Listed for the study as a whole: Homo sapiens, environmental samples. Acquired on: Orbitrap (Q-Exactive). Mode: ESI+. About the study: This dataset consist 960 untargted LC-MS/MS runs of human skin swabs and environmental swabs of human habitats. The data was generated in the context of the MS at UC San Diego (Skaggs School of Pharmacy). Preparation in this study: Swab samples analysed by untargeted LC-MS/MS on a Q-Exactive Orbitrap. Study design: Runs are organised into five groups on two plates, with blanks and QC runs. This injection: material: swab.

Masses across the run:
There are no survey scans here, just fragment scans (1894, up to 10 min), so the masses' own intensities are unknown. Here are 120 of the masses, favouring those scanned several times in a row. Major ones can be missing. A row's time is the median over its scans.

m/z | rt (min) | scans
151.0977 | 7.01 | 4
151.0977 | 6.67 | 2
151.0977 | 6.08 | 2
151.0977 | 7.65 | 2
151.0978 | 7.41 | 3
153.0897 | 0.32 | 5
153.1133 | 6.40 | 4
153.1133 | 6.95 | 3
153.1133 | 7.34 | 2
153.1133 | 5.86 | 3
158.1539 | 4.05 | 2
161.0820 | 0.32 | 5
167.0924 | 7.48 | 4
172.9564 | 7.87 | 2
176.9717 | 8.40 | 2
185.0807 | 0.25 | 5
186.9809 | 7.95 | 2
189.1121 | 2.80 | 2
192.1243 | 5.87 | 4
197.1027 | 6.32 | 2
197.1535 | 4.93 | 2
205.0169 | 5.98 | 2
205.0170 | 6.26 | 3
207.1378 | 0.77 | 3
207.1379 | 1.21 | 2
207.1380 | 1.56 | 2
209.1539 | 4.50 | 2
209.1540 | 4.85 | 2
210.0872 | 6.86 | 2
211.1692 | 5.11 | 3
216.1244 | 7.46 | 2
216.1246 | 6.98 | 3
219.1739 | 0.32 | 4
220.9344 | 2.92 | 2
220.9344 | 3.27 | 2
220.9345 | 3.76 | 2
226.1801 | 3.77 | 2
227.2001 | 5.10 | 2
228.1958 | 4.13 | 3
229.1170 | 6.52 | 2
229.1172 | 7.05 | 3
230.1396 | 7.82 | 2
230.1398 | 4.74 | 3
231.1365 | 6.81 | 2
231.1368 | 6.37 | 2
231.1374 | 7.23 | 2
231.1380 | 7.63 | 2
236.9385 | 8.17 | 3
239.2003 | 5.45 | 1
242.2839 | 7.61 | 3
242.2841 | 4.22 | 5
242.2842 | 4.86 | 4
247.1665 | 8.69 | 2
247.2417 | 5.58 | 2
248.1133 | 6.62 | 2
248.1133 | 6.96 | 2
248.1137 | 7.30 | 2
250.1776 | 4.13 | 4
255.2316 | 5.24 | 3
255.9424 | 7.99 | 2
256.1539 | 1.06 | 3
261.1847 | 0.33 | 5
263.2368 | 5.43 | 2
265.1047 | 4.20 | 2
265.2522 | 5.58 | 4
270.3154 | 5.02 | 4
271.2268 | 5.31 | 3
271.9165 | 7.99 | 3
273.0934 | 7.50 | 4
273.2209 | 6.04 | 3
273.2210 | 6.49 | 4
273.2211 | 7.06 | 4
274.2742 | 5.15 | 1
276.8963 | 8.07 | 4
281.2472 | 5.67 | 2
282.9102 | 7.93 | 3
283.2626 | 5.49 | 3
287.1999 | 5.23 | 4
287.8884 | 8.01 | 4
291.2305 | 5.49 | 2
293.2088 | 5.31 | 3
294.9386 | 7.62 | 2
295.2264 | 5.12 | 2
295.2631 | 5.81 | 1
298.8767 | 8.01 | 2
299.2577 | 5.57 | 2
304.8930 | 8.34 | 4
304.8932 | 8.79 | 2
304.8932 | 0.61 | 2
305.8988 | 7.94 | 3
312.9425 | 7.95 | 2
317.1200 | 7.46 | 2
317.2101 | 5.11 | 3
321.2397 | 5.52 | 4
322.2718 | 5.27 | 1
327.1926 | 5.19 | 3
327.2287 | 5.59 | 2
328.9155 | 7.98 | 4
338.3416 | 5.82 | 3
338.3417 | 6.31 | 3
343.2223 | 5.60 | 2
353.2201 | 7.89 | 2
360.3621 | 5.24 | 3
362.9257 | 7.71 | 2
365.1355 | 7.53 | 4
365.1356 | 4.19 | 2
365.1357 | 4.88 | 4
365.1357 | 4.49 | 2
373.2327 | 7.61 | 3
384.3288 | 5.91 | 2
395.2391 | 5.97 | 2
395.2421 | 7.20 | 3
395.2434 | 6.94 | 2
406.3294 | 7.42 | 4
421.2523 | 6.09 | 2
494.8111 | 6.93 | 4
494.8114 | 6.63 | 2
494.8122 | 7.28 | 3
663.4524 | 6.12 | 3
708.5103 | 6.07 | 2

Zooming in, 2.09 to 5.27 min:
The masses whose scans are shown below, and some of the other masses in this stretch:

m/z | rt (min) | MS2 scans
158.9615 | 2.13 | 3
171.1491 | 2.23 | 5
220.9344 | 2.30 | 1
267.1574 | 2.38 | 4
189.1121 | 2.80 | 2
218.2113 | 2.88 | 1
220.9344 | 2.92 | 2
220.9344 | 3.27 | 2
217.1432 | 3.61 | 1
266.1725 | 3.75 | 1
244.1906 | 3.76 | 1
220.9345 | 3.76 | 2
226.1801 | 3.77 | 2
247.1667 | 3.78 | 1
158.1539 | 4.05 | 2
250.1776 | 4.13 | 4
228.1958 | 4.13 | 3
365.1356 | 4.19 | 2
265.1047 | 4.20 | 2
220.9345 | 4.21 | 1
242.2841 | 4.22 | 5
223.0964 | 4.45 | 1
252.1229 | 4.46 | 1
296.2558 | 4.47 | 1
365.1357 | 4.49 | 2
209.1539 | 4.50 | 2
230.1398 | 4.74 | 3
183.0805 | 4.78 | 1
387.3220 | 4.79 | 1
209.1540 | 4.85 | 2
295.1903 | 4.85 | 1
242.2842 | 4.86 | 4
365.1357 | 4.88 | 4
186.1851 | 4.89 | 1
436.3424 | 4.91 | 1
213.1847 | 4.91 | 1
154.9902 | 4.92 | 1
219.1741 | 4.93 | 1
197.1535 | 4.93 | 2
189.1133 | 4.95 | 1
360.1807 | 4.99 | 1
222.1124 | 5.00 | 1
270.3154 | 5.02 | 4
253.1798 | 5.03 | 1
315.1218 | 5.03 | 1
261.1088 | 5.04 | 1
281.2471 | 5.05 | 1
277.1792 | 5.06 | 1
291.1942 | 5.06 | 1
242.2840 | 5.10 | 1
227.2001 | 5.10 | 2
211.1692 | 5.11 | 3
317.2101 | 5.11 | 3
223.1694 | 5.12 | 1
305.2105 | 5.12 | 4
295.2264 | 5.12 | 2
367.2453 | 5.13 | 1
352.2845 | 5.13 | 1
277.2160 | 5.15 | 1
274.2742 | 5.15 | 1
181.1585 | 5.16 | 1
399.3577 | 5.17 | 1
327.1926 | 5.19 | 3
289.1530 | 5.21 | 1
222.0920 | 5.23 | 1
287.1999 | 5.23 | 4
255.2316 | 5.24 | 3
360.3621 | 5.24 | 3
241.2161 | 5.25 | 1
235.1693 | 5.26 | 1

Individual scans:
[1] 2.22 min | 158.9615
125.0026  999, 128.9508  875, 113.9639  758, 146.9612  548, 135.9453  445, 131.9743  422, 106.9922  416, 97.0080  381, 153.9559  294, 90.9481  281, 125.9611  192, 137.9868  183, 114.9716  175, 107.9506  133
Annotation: Likely salt cluster ion. Confidence 0.80.

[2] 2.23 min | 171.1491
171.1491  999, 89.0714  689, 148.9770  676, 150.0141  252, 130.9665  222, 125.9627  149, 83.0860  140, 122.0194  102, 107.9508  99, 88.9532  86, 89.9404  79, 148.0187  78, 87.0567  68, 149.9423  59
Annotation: Composition C9H19N2O+; not identified further. A better scan would help confirm this.

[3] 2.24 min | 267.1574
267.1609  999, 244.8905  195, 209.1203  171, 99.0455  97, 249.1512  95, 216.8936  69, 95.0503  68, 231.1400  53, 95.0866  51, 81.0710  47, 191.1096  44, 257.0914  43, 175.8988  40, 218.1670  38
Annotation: Composition C15H23O4+; not identified further. A better scan would help confirm this.

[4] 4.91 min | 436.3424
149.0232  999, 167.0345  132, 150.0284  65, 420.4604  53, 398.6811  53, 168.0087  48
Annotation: Ion C26H46NO4+, likely [M+NH4]+ of C26H42O4; structure open. Confidence 0.83. Likely class: Benzene and substituted derivatives.
Chance of each structure for C26H42O4 [M+NH4]+:
Dinonyl phthalate, CCCCCCCCCOC(=O)c1ccccc1C(=O)OCCCCCCCCC, p=0.10
dinonan-2-yl benzene-1,3-dicarboxylate, CCCCCCCC(C)OC(=O)c1cccc(C(=O)OC(C)CCCCCCC)c1, p=0.03
Di(2,6-dimethyl-4-heptyl) phthalate, CC(C)CC(CC(C)C)OC(=O)c1ccccc1C(=O)OC(CC(C)C)CC(C)C, p=0.03
not listed, p=0.84
Assigned peaks:
149.0232 = C8H5O3+
167.0345 = C8H7O4+

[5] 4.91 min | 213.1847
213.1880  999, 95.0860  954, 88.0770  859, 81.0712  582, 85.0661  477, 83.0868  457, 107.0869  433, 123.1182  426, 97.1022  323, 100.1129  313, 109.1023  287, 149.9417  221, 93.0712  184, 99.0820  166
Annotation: Fragments with one fitting formula: 95.0860 C7H11+. No confident formula. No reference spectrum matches.

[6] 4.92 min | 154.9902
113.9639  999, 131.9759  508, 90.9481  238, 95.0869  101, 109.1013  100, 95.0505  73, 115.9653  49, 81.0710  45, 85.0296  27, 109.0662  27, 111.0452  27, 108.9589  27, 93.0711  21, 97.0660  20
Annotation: Probably not a sample metabolite as such: iron adduct ion, FeC4H7N2O+. Confidence 0.92.

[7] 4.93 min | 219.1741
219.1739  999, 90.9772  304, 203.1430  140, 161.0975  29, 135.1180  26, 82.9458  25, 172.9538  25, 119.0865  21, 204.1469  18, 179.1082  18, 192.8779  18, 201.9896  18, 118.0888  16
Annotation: Best ion formula, uncertain: C15H23O+.

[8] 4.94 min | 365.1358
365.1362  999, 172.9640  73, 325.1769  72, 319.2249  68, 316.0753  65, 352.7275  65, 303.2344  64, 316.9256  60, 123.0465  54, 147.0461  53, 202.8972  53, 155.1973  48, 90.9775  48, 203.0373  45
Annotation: Best ion formula, uncertain: C20H22NaO5+. This ion alone may not settle the call.

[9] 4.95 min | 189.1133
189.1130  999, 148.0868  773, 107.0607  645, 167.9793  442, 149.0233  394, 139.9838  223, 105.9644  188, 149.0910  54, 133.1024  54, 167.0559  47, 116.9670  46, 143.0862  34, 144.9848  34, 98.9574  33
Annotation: Best ion formula, uncertain: C10H13N4+. The call may need more than this one scan. Confidence 0.84.
Assigned peaks:
107.0607 = C6H7N2+
148.0868 = C8H10N3+
189.1130 = C10H13N4+ precursor

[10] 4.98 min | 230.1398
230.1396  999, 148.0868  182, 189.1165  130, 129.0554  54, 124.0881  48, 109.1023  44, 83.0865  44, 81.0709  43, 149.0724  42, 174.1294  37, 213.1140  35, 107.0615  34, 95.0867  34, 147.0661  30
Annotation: Best ion formula, uncertain: C12H16N5+. The call may need more than this one scan. Confidence 0.84.
Assigned peaks:
81.0709 = C6H9+
83.0865 = C6H11+
95.0867 = C7H11+
107.0615 = C6H7N2+
109.1023 = C8H13+
124.0881 = C6H10N3+
147.0661 = C7H7N4+
148.0868 = C8H10N3+
213.1140 = C12H13N4+
230.1396 = C12H16N5+ precursor

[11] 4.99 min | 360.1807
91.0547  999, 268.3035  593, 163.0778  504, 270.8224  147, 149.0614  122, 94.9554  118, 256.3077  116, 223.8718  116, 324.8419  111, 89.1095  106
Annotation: Best ion formula, uncertain: C20H26NO5+. A better scan would help confirm this.

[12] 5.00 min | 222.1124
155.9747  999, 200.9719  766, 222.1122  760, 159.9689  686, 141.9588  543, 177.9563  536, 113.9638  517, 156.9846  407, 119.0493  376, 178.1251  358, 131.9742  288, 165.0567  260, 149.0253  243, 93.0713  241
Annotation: Best ion formula, uncertain: C12H16NO3+. A better scan would help confirm this. Some main peaks are unassigned, so the spectrum may be mixed.

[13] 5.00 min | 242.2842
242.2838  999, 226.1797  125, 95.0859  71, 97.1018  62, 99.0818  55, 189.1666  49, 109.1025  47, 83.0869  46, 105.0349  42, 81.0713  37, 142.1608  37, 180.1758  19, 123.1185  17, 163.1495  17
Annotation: Best ion formula, uncertain: C16H36N+.

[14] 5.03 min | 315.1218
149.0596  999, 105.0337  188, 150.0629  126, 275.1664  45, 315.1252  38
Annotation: Likely Diethylene glycol dibenzoate, O=C(OCCOCCOC(=O)c1ccccc1)c1ccccc1 or a close isomer (C18H18O5, [M+H]+). Confidence 0.89.
Chance of each structure for C18H18O5 [M+H]+:
Diethylene glycol dibenzoate, O=C(OCCOCCOC(=O)c1ccccc1)c1ccccc1, p=0.42
not listed, p=0.58
Assigned peaks:
105.0337 = C7H5O+
149.0596 = C9H9O2+
315.1252 = C18H19O5+ precursor

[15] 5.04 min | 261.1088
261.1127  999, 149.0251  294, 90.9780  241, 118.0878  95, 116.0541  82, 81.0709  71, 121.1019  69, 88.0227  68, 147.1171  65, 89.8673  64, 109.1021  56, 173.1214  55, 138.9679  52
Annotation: Fragments with one fitting formula: 147.1171 C11H15+, 121.1019 C9H13+, 109.1021 C8H13+. No confident formula. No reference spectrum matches.

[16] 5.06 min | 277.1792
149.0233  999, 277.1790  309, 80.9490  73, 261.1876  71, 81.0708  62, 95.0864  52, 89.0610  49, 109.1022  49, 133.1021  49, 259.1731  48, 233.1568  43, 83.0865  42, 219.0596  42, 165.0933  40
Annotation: Ion C17H25O3+, likely [M+H]+ of C17H24O3; structure open. A better scan would help confirm this. Confidence 0.90.
Chance of each structure for C17H24O3 [M+H]+:
3,5-Di-tert-butyl-4-hydroxycinnamic acid, (E)-, CC(C)(C)c1cc(C=CC(=O)O)cc(C(C)(C)C)c1O, p=0.43
butyl 3-(4-butoxyphenyl)prop-2-enoate, CCCCOC(=O)C=Cc1ccc(OCCCC)cc1, p=0.03
not listed, p=0.54
Assigned peaks:
81.0708 = C6H9+
83.0865 = C6H11+
95.0864 = C7H11+
109.1022 = C8H13+
133.1021 = C10H13+
149.0233 = C8H5O3+
277.1790 = C17H25O3+ precursor

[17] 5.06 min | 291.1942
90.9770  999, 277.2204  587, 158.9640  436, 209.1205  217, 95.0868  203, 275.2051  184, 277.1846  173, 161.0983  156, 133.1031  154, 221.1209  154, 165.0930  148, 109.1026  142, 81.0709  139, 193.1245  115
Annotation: Composition C18H27O3+; not identified further. A better scan would help confirm this. Some main peaks are unassigned, so the spectrum may be mixed.

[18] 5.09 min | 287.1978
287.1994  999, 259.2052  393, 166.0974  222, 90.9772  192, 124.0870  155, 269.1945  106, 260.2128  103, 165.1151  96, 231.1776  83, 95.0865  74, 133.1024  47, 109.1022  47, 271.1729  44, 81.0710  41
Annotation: Fragments with one fitting formula: 124.0870 C6H10N3+. No confident formula. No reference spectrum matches.

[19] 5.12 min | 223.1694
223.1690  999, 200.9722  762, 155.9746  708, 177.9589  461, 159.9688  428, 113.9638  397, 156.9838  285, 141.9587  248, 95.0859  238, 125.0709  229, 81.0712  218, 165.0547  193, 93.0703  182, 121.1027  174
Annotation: Best ion formula, uncertain: C14H23O2+. Some main peaks are unassigned, so the spectrum may be mixed.

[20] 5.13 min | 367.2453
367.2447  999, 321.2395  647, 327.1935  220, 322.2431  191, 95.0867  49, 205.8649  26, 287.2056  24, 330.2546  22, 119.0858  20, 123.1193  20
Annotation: Likely bempedoic acid, CC(C)(CCCCCC(O)CCCCCC(C)(C)C(=O)O)C(=O)O or a close isomer (C19H36O5, [M+Na]+). Confidence 0.84.
Assigned peaks:
95.0867 = C7H11+
321.2395 = C18H34NaO3+
367.2447 = C19H36NaO5+ precursor

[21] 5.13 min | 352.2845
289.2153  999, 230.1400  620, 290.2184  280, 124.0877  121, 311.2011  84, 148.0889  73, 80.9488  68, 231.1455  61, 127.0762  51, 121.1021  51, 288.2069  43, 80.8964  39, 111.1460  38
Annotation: Fragments with one fitting formula: 127.0762 C7H11O2+, 121.1021 C9H13+. No confident formula. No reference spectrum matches.

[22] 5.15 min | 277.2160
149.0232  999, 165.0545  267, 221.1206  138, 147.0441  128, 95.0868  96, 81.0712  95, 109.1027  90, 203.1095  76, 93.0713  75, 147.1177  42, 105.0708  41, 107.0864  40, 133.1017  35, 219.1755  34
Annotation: Composition C18H29O2+; not identified further. A better scan would help confirm this. Some main peaks are unassigned, so the spectrum may be mixed.

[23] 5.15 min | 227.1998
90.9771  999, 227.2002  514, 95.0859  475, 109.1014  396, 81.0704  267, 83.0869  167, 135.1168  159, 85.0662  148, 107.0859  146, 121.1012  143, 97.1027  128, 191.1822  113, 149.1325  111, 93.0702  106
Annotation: Ion C14H27O2+, likely [M+H]+ of C14H26O2; structure open.

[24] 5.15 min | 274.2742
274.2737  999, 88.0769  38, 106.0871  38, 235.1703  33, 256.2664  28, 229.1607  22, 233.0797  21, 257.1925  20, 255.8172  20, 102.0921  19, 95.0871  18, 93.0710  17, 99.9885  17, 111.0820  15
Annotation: Composition C16H36NO2+; not identified further.

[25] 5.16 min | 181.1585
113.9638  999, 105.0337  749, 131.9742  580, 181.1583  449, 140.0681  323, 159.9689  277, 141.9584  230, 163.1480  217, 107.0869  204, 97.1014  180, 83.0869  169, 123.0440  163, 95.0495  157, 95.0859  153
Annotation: Composition C12H21O+; not identified further. Some main peaks are unassigned, so the spectrum may be mixed.

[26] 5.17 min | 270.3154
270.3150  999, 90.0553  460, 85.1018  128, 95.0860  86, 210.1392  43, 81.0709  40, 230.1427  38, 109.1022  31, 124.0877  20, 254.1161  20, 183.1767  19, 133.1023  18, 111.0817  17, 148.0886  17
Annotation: Composition C18H40N+; not identified further. A better scan would help confirm this.

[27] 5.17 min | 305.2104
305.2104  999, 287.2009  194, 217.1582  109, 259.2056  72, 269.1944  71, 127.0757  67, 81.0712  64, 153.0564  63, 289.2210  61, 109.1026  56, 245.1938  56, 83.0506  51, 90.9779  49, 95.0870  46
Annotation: Composition C19H29O3+; not identified further.

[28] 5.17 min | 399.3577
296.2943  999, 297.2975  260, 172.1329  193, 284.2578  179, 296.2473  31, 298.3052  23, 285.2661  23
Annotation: Likely pendecamaine, CCCCCCCCCCCCCCCC(=O)NCCC[N+](C)(C)CC(=O)[O-] or a close isomer (C23H46N2O3, [M+H]+). Confidence 0.80. Likely class: Carboxylic acids and derivatives.
Assigned peaks:
172.1329 = C9H18NO2+
284.2578 = C17H34NO2+
296.2943 = C19H38NO+

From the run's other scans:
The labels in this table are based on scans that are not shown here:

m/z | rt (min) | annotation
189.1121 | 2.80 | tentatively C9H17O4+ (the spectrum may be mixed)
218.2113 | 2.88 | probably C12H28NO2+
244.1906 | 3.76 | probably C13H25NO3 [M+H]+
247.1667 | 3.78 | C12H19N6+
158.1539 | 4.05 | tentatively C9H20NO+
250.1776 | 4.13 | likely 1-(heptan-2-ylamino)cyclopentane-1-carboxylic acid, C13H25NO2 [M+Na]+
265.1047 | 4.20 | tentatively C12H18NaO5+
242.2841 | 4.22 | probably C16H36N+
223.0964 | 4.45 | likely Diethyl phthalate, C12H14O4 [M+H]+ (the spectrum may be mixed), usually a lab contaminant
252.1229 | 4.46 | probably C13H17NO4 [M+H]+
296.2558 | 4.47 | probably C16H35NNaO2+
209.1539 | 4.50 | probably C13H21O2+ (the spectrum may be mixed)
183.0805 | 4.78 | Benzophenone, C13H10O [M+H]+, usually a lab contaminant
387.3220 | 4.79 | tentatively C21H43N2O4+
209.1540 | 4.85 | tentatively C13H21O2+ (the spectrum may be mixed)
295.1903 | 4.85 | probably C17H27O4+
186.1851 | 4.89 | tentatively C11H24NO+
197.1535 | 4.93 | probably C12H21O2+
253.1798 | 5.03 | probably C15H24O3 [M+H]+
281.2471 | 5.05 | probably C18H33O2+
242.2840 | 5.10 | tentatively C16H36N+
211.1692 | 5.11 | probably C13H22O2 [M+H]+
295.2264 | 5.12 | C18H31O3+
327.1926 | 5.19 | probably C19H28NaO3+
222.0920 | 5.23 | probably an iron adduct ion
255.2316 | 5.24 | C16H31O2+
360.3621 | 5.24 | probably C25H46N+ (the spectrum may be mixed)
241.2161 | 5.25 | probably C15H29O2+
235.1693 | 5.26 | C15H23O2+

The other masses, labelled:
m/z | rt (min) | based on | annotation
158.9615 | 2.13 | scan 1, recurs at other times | probably a salt cluster ion (perhaps background, or a peak's tail)
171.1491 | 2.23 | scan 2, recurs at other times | probably C9H19N2O+ (perhaps background, or a peak's tail)
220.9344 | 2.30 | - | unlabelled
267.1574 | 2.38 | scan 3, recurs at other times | probably C15H23O4+ (perhaps background, or a peak's tail)
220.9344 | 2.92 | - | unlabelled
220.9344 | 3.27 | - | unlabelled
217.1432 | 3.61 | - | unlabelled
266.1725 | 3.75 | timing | probably [M+Na]+ of the molecule that gives 244.1906 (C13H25NO3)
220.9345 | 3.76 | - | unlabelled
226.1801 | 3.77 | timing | probably [M+H-H2O]+ of the molecule that gives 244.1906 (C13H25NO3)
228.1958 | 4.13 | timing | probably [M+H]+ of the molecule that gives 250.1776 (C13H25NO2)
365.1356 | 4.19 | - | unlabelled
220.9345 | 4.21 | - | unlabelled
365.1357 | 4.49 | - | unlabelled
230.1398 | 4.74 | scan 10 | tentatively C12H16N5+
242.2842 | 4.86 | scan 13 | tentatively C16H36N+
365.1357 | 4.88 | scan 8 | tentatively C20H22NaO5+
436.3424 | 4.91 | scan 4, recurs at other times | probably C26H42O4 [M+NH4]+ (perhaps background, or a peak's tail)
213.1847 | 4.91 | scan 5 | unlabelled
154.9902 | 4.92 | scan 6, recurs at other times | probably an iron adduct ion (perhaps background, or a peak's tail)
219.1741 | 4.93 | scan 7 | tentatively C15H23O+
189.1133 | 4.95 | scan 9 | tentatively C10H13N4+
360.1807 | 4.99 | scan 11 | tentatively C20H26NO5+
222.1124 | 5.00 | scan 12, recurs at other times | tentatively C12H16NO3+ (the spectrum may be mixed) (perhaps background, or a peak's tail)
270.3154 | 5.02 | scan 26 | probably C18H40N+
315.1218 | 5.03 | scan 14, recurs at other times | likely Diethylene glycol dibenzoate or an isomer, C18H18O5 [M+H]+, usually a lab contaminant (perhaps background, or a peak's tail)
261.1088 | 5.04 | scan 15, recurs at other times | unlabelled (perhaps background, or a peak's tail)
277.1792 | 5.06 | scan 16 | probably C17H24O3 [M+H]+
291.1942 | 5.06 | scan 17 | probably C18H27O3+ (the spectrum may be mixed)
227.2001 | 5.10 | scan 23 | probably C14H26O2 [M+H]+
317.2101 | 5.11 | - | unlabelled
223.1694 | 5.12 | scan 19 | tentatively C14H23O2+ (the spectrum may be mixed)
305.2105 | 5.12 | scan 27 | probably C19H29O3+
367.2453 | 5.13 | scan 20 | likely bempedoic acid or an isomer, C19H36O5 [M+Na]+
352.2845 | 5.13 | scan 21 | unlabelled
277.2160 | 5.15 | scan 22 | probably C18H29O2+ (the spectrum may be mixed)
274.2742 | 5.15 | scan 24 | probably C16H36NO2+
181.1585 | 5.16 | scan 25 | probably C12H21O+ (the spectrum may be mixed)
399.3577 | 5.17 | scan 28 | likely pendecamaine or an isomer, C23H46N2O3 [M+H]+, usually a lab contaminant
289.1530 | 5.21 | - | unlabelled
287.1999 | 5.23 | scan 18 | unlabelled

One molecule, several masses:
- At 3.76 min, 3 masses probably come from one molecule, C13H25NO3: 244.1906 [M+H]+, 266.1725 [M+Na]+ and 226.1801 [M+H-H2O]+.
- At 4.13 min, 2 masses probably come from one molecule, likely 1-(heptan-2-ylamino)cyclopentane-1-carboxylic acid (C13H25NO2): 250.1776 [M+Na]+ and 228.1958 [M+H]+.